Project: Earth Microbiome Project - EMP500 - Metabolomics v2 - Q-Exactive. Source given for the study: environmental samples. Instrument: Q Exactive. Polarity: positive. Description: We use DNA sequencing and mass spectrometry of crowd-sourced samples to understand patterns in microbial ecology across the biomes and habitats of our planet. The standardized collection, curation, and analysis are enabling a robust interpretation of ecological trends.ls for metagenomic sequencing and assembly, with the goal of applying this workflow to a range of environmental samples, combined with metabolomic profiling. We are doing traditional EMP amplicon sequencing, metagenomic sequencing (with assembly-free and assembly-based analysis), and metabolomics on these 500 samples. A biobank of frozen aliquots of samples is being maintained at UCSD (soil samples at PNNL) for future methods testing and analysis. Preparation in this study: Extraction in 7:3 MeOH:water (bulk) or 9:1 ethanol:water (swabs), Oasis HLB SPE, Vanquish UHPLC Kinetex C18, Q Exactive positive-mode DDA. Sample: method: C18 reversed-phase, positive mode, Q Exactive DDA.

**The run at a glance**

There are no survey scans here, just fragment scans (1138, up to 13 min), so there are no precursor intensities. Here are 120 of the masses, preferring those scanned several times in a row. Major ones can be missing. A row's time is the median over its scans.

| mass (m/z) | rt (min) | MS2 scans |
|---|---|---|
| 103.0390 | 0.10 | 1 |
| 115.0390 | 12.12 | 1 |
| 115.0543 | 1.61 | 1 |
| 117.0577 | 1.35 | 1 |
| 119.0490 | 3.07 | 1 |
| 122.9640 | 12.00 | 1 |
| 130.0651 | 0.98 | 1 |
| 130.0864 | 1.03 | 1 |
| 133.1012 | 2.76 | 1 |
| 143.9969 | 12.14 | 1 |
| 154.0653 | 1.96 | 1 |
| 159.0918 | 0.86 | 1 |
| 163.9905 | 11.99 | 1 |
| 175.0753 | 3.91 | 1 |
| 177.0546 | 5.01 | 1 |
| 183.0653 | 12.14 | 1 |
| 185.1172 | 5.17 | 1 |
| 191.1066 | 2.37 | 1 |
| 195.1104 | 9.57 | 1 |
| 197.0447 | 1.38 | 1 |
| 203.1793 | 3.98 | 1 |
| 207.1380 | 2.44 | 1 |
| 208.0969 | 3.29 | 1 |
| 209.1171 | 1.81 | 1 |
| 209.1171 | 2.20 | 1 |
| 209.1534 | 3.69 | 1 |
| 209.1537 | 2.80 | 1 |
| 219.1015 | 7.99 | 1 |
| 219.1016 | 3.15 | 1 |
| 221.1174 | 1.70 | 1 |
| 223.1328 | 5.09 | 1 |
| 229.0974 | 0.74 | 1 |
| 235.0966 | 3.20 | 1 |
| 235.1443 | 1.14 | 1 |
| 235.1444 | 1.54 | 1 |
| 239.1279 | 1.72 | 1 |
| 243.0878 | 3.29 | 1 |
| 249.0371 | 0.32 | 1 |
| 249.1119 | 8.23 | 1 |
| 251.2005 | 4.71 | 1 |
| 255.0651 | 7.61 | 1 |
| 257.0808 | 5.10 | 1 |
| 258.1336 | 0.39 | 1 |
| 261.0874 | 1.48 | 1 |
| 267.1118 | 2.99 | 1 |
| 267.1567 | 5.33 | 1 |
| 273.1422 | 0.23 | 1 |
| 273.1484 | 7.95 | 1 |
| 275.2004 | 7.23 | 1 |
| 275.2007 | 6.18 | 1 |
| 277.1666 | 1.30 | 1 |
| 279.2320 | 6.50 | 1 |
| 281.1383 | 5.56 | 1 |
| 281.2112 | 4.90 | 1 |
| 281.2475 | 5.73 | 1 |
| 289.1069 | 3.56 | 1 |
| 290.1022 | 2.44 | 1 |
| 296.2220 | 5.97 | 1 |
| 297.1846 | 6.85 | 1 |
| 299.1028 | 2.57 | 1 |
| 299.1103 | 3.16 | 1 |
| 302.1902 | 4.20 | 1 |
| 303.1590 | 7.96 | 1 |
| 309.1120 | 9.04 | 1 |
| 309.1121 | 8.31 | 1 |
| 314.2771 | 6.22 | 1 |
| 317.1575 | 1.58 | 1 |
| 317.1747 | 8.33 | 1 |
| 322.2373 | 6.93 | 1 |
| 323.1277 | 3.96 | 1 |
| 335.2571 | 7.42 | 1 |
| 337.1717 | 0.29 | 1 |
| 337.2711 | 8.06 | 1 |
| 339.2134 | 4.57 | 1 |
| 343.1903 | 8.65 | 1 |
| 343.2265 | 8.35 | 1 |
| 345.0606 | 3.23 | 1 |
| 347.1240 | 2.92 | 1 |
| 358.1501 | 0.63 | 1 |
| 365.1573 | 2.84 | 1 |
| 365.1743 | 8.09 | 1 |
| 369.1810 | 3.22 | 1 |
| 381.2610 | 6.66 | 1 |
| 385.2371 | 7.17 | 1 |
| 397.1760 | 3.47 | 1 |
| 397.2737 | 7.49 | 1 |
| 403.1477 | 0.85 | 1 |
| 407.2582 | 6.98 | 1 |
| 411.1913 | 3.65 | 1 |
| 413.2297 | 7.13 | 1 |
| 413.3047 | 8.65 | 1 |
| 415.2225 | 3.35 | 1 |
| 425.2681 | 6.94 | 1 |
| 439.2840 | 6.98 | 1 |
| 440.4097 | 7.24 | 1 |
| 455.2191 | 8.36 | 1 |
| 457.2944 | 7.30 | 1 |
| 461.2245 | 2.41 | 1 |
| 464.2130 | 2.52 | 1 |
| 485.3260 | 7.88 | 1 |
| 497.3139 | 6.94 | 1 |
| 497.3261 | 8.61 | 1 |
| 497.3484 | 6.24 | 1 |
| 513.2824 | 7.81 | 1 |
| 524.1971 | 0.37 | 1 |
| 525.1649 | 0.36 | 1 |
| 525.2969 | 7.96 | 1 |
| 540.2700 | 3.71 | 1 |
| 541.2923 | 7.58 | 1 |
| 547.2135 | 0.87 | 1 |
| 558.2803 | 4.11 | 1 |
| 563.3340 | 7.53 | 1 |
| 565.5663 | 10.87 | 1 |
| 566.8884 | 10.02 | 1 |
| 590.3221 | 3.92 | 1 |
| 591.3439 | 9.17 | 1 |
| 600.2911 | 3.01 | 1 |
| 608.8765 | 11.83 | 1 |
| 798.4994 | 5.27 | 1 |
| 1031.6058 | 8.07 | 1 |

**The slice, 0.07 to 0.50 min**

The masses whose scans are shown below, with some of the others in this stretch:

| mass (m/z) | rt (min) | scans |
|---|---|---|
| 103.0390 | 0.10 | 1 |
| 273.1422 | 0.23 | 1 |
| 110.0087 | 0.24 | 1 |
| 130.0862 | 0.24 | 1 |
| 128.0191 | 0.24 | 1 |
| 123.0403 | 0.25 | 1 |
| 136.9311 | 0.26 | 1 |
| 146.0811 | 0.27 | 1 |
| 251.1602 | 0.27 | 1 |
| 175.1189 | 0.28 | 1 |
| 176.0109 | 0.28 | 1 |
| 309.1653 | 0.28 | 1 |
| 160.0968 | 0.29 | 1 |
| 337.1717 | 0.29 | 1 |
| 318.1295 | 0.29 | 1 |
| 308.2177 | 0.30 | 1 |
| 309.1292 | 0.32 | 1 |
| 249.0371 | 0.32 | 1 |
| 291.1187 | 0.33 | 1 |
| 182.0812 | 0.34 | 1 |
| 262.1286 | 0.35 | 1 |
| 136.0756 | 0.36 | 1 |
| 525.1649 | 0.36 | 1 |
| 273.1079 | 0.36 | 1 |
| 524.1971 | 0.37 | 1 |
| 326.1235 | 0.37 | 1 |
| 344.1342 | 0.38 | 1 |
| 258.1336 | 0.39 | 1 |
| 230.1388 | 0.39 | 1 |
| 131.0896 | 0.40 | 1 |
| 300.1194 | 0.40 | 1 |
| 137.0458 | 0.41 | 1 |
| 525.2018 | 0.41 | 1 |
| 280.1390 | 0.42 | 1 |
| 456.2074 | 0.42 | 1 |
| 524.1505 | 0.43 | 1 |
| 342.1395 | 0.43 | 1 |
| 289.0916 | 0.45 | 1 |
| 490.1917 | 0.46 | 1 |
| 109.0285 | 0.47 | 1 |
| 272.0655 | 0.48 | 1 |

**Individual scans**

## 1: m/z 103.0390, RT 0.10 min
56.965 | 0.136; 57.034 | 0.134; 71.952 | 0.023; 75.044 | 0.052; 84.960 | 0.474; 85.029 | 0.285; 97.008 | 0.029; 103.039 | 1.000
C4H7O3+; most likely C4H6O3 as [M+H]+. No structure assigned.

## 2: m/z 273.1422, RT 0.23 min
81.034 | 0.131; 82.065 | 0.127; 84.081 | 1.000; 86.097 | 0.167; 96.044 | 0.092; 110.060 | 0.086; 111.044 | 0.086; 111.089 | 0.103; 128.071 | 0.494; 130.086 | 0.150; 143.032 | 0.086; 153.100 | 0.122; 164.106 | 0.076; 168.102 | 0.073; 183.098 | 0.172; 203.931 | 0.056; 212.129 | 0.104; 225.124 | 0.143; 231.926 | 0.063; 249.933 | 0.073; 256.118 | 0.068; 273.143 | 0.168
Ion formula probably C10H22N2NaO5+. Another ion of the same compound would help confirm this. Estimated probability 0.74.
Annotated peaks:
  81.034 = C5H5O+
  82.065 = C5H8N+
  84.081 = C5H10N+
  86.097 = C5H12N+
  96.044 = C5H6NO+
  110.060 = C6H8NO+
  111.044 = C6H7O2+
  111.089 = C4H12N2Na+
  128.071 = C6H10NO2+
  130.086 = C6H12NO2+
  143.032 = C4H8NaO4+
  153.100 = C6H14N2NaO+
  168.102 = C9H14NO2+
  183.098 = C5H15N2O5+
  273.143 = C10H22N2NaO5+ (precursor)

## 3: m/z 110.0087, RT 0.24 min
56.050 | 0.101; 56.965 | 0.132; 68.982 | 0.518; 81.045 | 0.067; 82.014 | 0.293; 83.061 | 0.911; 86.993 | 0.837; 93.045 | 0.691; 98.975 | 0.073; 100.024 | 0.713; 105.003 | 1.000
Likely magnesium adduct ion: MgC3H4NO2+. Estimated probability 0.80.

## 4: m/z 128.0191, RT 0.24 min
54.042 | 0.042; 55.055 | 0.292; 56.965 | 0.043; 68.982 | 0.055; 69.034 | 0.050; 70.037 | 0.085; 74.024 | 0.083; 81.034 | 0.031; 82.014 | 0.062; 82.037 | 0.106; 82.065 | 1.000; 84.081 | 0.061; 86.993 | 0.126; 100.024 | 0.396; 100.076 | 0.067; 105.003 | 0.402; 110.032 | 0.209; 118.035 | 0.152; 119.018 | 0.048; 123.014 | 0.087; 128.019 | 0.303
Likely magnesium adduct ion: MgC3H6NO3+. Estimated probability 0.66.

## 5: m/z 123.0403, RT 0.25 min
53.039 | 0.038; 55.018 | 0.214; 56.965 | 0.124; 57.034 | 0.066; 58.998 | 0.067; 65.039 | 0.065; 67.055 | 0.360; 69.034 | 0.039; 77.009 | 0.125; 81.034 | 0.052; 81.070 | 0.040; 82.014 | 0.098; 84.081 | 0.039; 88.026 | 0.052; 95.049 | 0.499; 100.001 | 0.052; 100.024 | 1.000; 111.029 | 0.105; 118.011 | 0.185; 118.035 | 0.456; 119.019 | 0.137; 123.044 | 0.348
Likely magnesium adduct ion: MgC4H7N2O+. Estimated probability 0.92.

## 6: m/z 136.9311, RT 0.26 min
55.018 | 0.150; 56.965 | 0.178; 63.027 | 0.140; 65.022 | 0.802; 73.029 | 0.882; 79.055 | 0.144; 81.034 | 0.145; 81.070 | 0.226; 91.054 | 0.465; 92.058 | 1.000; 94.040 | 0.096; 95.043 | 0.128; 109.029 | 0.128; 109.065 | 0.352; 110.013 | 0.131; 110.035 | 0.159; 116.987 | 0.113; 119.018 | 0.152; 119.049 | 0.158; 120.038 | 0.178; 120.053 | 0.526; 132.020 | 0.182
Losses from the precursor: HPO3 to 56.965. No confident formula. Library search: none.

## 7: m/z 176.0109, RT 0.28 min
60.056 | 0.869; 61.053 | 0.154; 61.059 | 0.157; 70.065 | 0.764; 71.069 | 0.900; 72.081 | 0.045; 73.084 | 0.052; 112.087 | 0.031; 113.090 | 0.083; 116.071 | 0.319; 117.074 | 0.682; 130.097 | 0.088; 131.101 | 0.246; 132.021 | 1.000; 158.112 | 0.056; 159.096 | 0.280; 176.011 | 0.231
Ion formula probably C7H7KNO2+. Another ion of the same compound would help confirm this. Some main peaks are unassigned, so the spectrum may be mixed.

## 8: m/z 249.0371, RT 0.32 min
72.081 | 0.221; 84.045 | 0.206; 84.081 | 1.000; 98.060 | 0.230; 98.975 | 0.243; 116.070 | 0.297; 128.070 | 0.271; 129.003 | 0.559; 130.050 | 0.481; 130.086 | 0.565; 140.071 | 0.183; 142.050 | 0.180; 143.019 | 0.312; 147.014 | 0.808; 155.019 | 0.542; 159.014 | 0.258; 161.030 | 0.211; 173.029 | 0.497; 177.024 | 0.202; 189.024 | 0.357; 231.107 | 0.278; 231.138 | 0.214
Fragments with one fitting formula: 142.050 C6H8NO3+, 130.050 C5H8NO3+, 116.070 C5H10NO2+, 98.060 C5H8NO+, 84.045 C4H6NO+, 72.081 C4H10N+. Possible markers: 84.045 (glutamate or glutamine fragment). No confident formula. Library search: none.

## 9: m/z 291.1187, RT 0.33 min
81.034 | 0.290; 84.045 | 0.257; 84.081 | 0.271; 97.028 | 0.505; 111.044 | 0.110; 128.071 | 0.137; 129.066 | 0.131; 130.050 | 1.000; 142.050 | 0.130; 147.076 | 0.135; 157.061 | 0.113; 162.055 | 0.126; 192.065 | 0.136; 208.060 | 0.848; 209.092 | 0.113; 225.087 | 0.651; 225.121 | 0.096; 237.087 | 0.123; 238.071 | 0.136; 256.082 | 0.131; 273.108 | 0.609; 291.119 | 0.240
C11H19N2O7+; most likely C11H18N2O7 as [M+H]+. No structure assigned. Estimated probability 0.75. Class: Carboxylic acids and derivatives.
Annotated peaks:
  81.034 = C5H5O+
  84.045 = C4H6NO+
  84.081 = C5H10N+
  97.028 = C5H5O2+
  111.044 = C6H7O2+
  128.071 = C6H10NO2+
  129.066 = C5H9N2O2+
  130.050 = C5H8NO3+
  142.050 = C6H8NO3+
  147.076 = C5H11N2O3+
  157.061 = C6H9N2O3+
  162.055 = C9H8NO2+
  192.065 = C10H10NO3+
  208.060 = C10H10NO4+
  209.092 = C10H13N2O3+
  225.087 = C10H13N2O4+
  237.087 = C11H13N2O4+
  238.071 = C11H12NO5+
  256.082 = C11H14NO6+
  273.108 = C11H17N2O6+
  291.119 = C11H19N2O7+ (precursor)
Possible structures (probability):
  Chrysopine, NC(=O)CCC1NCC2(OCC(O)C(O)C2O)OC1=O as [M+H]+ (25%)
  NC(=O)CCC(NCC(=O)C(O)C(O)C(O)CO)C(=O)O as [M+H-H2O]+ (21%)
  something else (54%)

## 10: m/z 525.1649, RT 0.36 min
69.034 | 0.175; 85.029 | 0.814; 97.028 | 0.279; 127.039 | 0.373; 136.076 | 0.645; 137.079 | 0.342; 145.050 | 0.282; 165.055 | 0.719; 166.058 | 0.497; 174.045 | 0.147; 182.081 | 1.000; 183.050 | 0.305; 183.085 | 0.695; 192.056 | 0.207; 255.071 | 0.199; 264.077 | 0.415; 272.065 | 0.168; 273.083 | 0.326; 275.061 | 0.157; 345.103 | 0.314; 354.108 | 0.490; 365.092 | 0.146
Fragments with one fitting formula: 145.050 C6H9O4+, 136.076 C8H10NO+, 127.039 C6H7O3+, 97.028 C5H5O2+, 85.029 C4H5O2+, 69.034 C4H5O+. Possible markers: 136.076 (tyrosine immonium). Formula candidates: C22H29N4O9S+, score 0.13. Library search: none.

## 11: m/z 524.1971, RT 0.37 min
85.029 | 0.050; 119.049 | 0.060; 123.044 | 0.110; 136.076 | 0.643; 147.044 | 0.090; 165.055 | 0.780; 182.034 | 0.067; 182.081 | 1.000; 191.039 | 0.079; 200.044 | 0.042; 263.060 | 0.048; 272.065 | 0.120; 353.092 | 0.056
Fragments with one fitting formula: 136.076 C8H10NO+, 123.044 C7H7O2+, 85.029 C4H5O2+. Possible markers: 136.076 (tyrosine immonium). No confident formula. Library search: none.

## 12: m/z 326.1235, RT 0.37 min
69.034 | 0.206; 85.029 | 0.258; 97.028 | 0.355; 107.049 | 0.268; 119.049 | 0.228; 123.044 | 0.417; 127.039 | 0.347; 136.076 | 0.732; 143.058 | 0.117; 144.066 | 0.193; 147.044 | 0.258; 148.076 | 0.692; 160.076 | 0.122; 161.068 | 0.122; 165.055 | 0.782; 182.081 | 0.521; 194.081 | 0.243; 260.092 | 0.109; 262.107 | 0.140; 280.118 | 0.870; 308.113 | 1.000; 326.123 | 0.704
Composition C15H20NO7+; not identified further. Estimated probability 1.00.
Annotated peaks:
  69.034 = C4H5O+
  85.029 = C4H5O2+
  97.028 = C5H5O2+
  107.049 = C7H7O+
  119.049 = C8H7O+
  123.044 = C7H7O2+
  127.039 = C6H7O3+
  136.076 = C8H10NO+
  144.066 = C6H10NO3+
  147.044 = C9H7O2+
  148.076 = C9H10NO+
  160.076 = C10H10NO+
  165.055 = C9H9O3+
  182.081 = C9H12NO3+
  194.081 = C10H12NO3+
  260.092 = C14H14NO4+
  262.107 = C14H16NO4+
  280.118 = C14H18NO5+
  308.113 = C15H18NO6+
  326.123 = C15H20NO7+ (precursor)

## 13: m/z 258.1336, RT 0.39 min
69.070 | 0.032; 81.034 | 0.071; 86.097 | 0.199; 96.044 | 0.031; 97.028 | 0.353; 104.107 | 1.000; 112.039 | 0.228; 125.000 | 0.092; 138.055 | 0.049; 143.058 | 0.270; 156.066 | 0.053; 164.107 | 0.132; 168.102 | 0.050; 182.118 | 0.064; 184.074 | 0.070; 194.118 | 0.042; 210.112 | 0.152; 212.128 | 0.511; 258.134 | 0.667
Composition C12H20NO5+; not identified further. Estimated probability 0.99.
Annotated peaks:
  81.034 = C5H5O+
  86.097 = C5H12N+
  97.028 = C5H5O2+
  104.107 = C5H14NO+
  112.039 = C5H6NO2+
  138.055 = C7H8NO2+
  156.066 = C7H10NO3+
  164.107 = C10H14NO+
  168.102 = C9H14NO2+
  182.118 = C10H16NO2+
  194.118 = C11H16NO2+
  210.112 = C11H16NO3+
  212.128 = C11H18NO3+
  258.134 = C12H20NO5+ (precursor)

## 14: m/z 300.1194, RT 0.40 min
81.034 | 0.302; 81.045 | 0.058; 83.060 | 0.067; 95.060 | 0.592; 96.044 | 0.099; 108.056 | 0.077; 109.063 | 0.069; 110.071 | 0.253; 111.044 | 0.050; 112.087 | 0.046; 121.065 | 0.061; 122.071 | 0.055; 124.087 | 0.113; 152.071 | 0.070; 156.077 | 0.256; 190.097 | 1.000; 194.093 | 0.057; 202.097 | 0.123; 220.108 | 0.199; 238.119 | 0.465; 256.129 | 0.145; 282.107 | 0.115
C12H18N3O6+; most likely C12H17N3O6 as [M+H]+. No structure assigned. Estimated probability 0.74. Class: Carboxylic acids and derivatives.
Annotated peaks:
  81.034 = C5H5O+
  81.045 = C4H5N2+
  83.060 = C4H7N2+
  95.060 = C5H7N2+
  96.044 = C5H6NO+
  108.056 = C5H6N3+
  110.071 = C5H8N3+
  111.044 = C6H7O2+
  112.087 = C5H10N3+
  121.065 = C8H9O+
  122.071 = C6H8N3+
  124.087 = C6H10N3+
  152.071 = C8H10NO2+
  156.077 = C6H10N3O2+
  190.097 = C10H12N3O+
  194.093 = C9H12N3O2+
  202.097 = C11H12N3O+
  220.108 = C11H14N3O2+
  238.119 = C11H16N3O3+
  256.129 = C11H18N3O4+
Possible structures (probability):
  O=C(O)CCCC(NC(Cc1cnc[nH]1)C(=O)O)C(=O)O as [M+H]+ (8%)
  <small>D</small>-Fructose-<small>L</small>-histidine, O=C(O)C(Cc1cnc[nH]1)NCC(=O)C(O)C(O)C(O)CO as [M+H-H2O]+ (5%)
  something else (87%)

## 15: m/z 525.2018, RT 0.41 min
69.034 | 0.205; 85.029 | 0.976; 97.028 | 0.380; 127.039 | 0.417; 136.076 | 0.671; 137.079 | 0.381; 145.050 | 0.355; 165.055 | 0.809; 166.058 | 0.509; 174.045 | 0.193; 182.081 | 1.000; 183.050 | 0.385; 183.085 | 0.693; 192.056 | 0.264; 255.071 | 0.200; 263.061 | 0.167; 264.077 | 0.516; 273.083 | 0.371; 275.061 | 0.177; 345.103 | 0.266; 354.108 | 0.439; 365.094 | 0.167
Fragments with one fitting formula: 145.050 C6H9O4+, 136.076 C8H10NO+, 127.039 C6H7O3+, 97.028 C5H5O2+, 85.029 C4H5O2+, 69.034 C4H5O+. Possible markers: 136.076 (tyrosine immonium). No confident formula. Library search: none.

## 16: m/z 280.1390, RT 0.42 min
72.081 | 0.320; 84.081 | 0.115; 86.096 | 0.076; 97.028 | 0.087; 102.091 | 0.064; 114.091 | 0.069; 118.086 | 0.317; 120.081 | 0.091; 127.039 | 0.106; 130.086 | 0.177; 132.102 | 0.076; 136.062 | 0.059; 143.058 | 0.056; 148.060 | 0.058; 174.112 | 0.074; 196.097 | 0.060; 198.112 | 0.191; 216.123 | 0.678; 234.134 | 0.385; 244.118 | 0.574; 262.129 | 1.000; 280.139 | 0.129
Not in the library, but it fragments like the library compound (CC(C)(C)C(N)C(=O)OCC(=O)C(O)C(O)C(O)CO) offset by -14.0157 = -CH2. That gives C11H21NO7 ([M+H]+). The scaffold is a hypothesis.
Annotated peaks:
  72.081 = C4H10N+
  84.081 = C5H10N+
  86.096 = C5H12N+
  97.028 = C5H5O2+
  102.091 = C5H12NO+
  114.091 = C6H12NO+
  118.086 = C5H12NO2+
  130.086 = C6H12NO2+
  132.102 = C6H14NO2+
  196.097 = C10H14NO3+
  198.112 = C10H16NO3+
  216.123 = C10H18NO4+
  234.134 = C10H20NO5+
  244.118 = C11H18NO5+
  262.129 = C11H20NO6+
  280.139 = C11H22NO7+ (precursor)

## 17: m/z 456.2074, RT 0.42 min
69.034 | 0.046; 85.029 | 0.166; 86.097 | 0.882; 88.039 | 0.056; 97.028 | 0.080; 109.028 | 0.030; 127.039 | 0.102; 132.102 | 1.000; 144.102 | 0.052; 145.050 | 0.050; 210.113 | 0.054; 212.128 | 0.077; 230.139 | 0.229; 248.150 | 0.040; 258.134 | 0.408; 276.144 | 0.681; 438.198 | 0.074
Composition C18H34NO12+; not identified further. Estimated probability 0.99.
Annotated peaks:
  69.034 = C4H5O+
  85.029 = C4H5O2+
  86.097 = C5H12N+
  88.039 = C3H6NO2+
  97.028 = C5H5O2+
  127.039 = C6H7O3+
  132.102 = C6H14NO2+
  144.102 = C7H14NO2+
  145.050 = C6H9O4+
  210.113 = C11H16NO3+
  212.128 = C11H18NO3+
  230.139 = C11H20NO4+
  248.150 = C11H22NO5+
  258.134 = C12H20NO5+
  276.144 = C12H22NO6+
  438.198 = C18H32NO11+

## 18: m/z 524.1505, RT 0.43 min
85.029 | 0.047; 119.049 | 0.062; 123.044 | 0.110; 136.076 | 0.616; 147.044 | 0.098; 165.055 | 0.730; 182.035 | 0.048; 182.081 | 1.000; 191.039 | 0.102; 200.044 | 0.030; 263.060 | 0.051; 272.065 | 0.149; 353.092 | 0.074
Fragments with one fitting formula: 136.076 C8H10NO+, 123.044 C7H7O2+. Possible markers: 136.076 (tyrosine immonium). No confident formula. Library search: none.

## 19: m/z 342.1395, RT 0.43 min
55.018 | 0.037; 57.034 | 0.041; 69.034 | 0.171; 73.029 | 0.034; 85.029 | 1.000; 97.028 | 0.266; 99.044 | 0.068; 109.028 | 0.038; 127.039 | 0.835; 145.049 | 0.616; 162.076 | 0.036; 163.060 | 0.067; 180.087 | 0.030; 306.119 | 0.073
C12H24NO10+; most likely C12H20O10 as [M+NH4]+. No structure assigned. Estimated probability 0.98.
Annotated peaks:
  57.034 = C3H5O+
  69.034 = C4H5O+
  85.029 = C4H5O2+
  97.028 = C5H5O2+
  99.044 = C5H7O2+
  127.039 = C6H7O3+
  145.049 = C6H9O4+
  163.060 = C6H11O5+
  306.119 = C12H20NO8+
Possible structures for C12H20O10 [M+NH4]+ (probability):
  bis-fructose 2',1:2,1'-dianhydride, OCC1OC2(COC3(CO2)OC(CO)C(O)C3O)C(O)C1O (11%)
  OCC1OC(O)C(O)C(O)C1OC1OC2COC(C2O)C1O (10%)
  OCC1OC2OCC3(OCC(O)C(O)C3O)OC2C(O)C1O (10%)
  OCC1OC2OC3C(OC(CO)C(O)C3O)OC2C(O)C1O (10%)
  OCC1OC2OCC3(OC(CO)C(O)C3O)OC2C(O)C1O (9%)
  something else (50%)

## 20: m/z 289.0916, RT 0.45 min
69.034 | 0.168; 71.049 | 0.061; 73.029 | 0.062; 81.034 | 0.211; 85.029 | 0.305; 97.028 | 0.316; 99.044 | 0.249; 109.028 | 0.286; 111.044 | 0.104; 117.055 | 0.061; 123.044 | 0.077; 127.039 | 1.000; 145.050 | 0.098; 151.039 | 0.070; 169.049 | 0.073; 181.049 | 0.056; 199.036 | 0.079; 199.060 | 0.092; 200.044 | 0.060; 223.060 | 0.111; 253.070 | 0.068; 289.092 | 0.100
Appears at about the same time as scan 19, and together they fit one molecule, C12H20O10, as [M+NH4]+ there and [M+H-2H2O]+ here. That would make the ion C12H17O8+.
Annotated peaks:
  69.034 = C4H5O+
  71.049 = C4H7O+
  73.029 = C3H5O2+
  81.034 = C5H5O+
  85.029 = C4H5O2+
  97.028 = C5H5O2+
  99.044 = C5H7O2+
  109.028 = C6H5O2+
  111.044 = C6H7O2+
  117.055 = C5H9O3+
  123.044 = C7H7O2+
  127.039 = C6H7O3+
  145.050 = C6H9O4+
  151.039 = C8H7O3+
  169.049 = C8H9O4+
  181.049 = C9H9O4+
  199.060 = C9H11O5+
  223.060 = C11H11O5+
  253.070 = C12H13O6+
  289.092 = C12H17O8+ (precursor)

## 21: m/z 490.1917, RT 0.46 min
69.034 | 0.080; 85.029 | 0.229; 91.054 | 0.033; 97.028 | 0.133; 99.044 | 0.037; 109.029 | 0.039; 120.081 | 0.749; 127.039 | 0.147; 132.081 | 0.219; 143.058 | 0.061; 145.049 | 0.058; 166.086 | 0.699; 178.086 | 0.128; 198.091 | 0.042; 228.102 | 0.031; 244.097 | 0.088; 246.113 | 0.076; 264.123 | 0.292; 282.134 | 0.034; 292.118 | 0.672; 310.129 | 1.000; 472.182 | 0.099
Composition C21H32NO12+; not identified further. Estimated probability 1.00.
Annotated peaks:
  69.034 = C4H5O+
  85.029 = C4H5O2+
  97.028 = C5H5O2+
  120.081 = C8H10N+
  127.039 = C6H7O3+
  132.081 = C9H10N+
  145.049 = C6H9O4+
  166.086 = C9H12NO2+
  178.086 = C10H12NO2+
  198.091 = C13H12NO+
  244.097 = C14H14NO3+
  246.113 = C14H16NO3+
  264.123 = C14H18NO4+
  292.118 = C15H18NO5+
  310.129 = C15H20NO6+
  472.182 = C21H30NO11+

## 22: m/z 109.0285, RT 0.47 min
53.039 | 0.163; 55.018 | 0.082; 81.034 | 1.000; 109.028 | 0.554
Composition C6H5O2+; not identified further. Estimated probability 1.00.
Annotated peaks:
  53.039 = C4H5+
  55.018 = C3H3O+
  81.034 = C5H5O+
  109.028 = C6H5O2+ (precursor)
Possible structures (probability):
  1,4-benzoquinone, O=C1C=CC(=O)C=C1 as [M+H]+ (27%)
  5-Hydroxymethyl-2-furancarboxaldehyde, O=Cc1ccc(CO)o1 as [M+H-H2O]+ (10%)
  1,2-Benzoquinone, O=C1C=CC=CC1=O as [M+H]+ (6%)
  something else (57%)

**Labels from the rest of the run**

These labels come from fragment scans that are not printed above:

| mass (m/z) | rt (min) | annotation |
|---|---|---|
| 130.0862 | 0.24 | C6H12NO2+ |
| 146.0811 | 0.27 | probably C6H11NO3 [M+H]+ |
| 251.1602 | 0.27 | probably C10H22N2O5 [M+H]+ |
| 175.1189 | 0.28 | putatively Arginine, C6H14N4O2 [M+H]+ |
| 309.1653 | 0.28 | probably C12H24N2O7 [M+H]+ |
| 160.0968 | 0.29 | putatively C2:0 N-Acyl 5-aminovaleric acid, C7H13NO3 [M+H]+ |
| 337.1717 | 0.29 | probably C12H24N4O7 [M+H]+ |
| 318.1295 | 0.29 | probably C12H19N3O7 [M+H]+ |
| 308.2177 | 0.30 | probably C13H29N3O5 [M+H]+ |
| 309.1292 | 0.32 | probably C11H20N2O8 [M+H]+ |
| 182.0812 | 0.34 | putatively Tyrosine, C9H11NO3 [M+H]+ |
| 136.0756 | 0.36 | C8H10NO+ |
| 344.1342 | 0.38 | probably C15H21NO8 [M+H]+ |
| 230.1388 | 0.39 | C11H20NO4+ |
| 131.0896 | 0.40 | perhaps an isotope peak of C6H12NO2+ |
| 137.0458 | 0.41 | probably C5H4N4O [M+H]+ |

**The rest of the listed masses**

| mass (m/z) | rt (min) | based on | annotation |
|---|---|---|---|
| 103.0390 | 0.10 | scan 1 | probably C4H6O3 [M+H]+ |
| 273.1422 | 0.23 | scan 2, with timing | probably [M+Na]+ of the molecule that gives 251.1602 (C10H22N2O5) |
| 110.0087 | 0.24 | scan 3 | probably a magnesium adduct ion |
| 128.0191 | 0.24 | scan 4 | probably a magnesium adduct ion |
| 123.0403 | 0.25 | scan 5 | probably a magnesium adduct ion |
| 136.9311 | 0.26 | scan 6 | unknown |
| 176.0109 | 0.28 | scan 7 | tentatively C7H7KNO2+ (the spectrum may be mixed) |
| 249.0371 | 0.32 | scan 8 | unknown |
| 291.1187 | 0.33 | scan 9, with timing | probably [M+H-H2O]+ of the molecule that gives 309.1292 (C11H20N2O8) |
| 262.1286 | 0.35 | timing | probably [M+H-H2O]+ of the molecule that gives 280.1390 (C11H21NO7) |
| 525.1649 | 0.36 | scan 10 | unknown |
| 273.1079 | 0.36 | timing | probably [M+H-2H2O]+ of the molecule that gives 309.1292 (C11H20N2O8) |
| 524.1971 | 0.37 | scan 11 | unknown |
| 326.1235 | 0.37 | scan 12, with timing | probably [M+H-H2O]+ of the molecule that gives 344.1342 (C15H21NO8) |
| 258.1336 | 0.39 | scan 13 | C12H20NO5+ |
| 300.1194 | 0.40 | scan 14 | probably C12H17N3O6 [M+H]+ |
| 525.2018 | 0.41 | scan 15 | unknown |
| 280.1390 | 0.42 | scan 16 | probably C11H21NO7 [M+H]+ |
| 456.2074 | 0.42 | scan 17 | C18H34NO12+ |
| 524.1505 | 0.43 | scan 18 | unknown |
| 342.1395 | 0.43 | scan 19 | probably C12H20O10 [M+NH4]+ |
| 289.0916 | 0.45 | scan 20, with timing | probably [M+H-2H2O]+ of the molecule that gives 342.1395 (C12H20O10) |
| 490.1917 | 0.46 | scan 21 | C21H32NO12+ |
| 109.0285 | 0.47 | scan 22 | C6H5O2+ |
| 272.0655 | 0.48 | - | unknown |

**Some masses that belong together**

- At 0.27 min, 2 masses probably come from one molecule, C10H22N2O5: 251.1602 [M+H]+ and 273.1422 [M+Na]+.
- At 0.32 min, 3 masses probably come from one molecule, C11H20N2O8: 309.1292 [M+H]+, 291.1187 [M+H-H2O]+ and 273.1079 [M+H-2H2O]+.
- At 0.38 min, 2 masses probably come from one molecule, C15H21NO8: 344.1342 [M+H]+ and 326.1235 [M+H-H2O]+.
- At 0.42 min, 2 masses probably come from one molecule, C11H21NO7: 280.1390 [M+H]+ and 262.1286 [M+H-H2O]+.
- At 0.43 min, 2 masses probably come from one molecule, C12H20O10: 342.1395 [M+NH4]+ and 289.0916 [M+H-2H2O]+.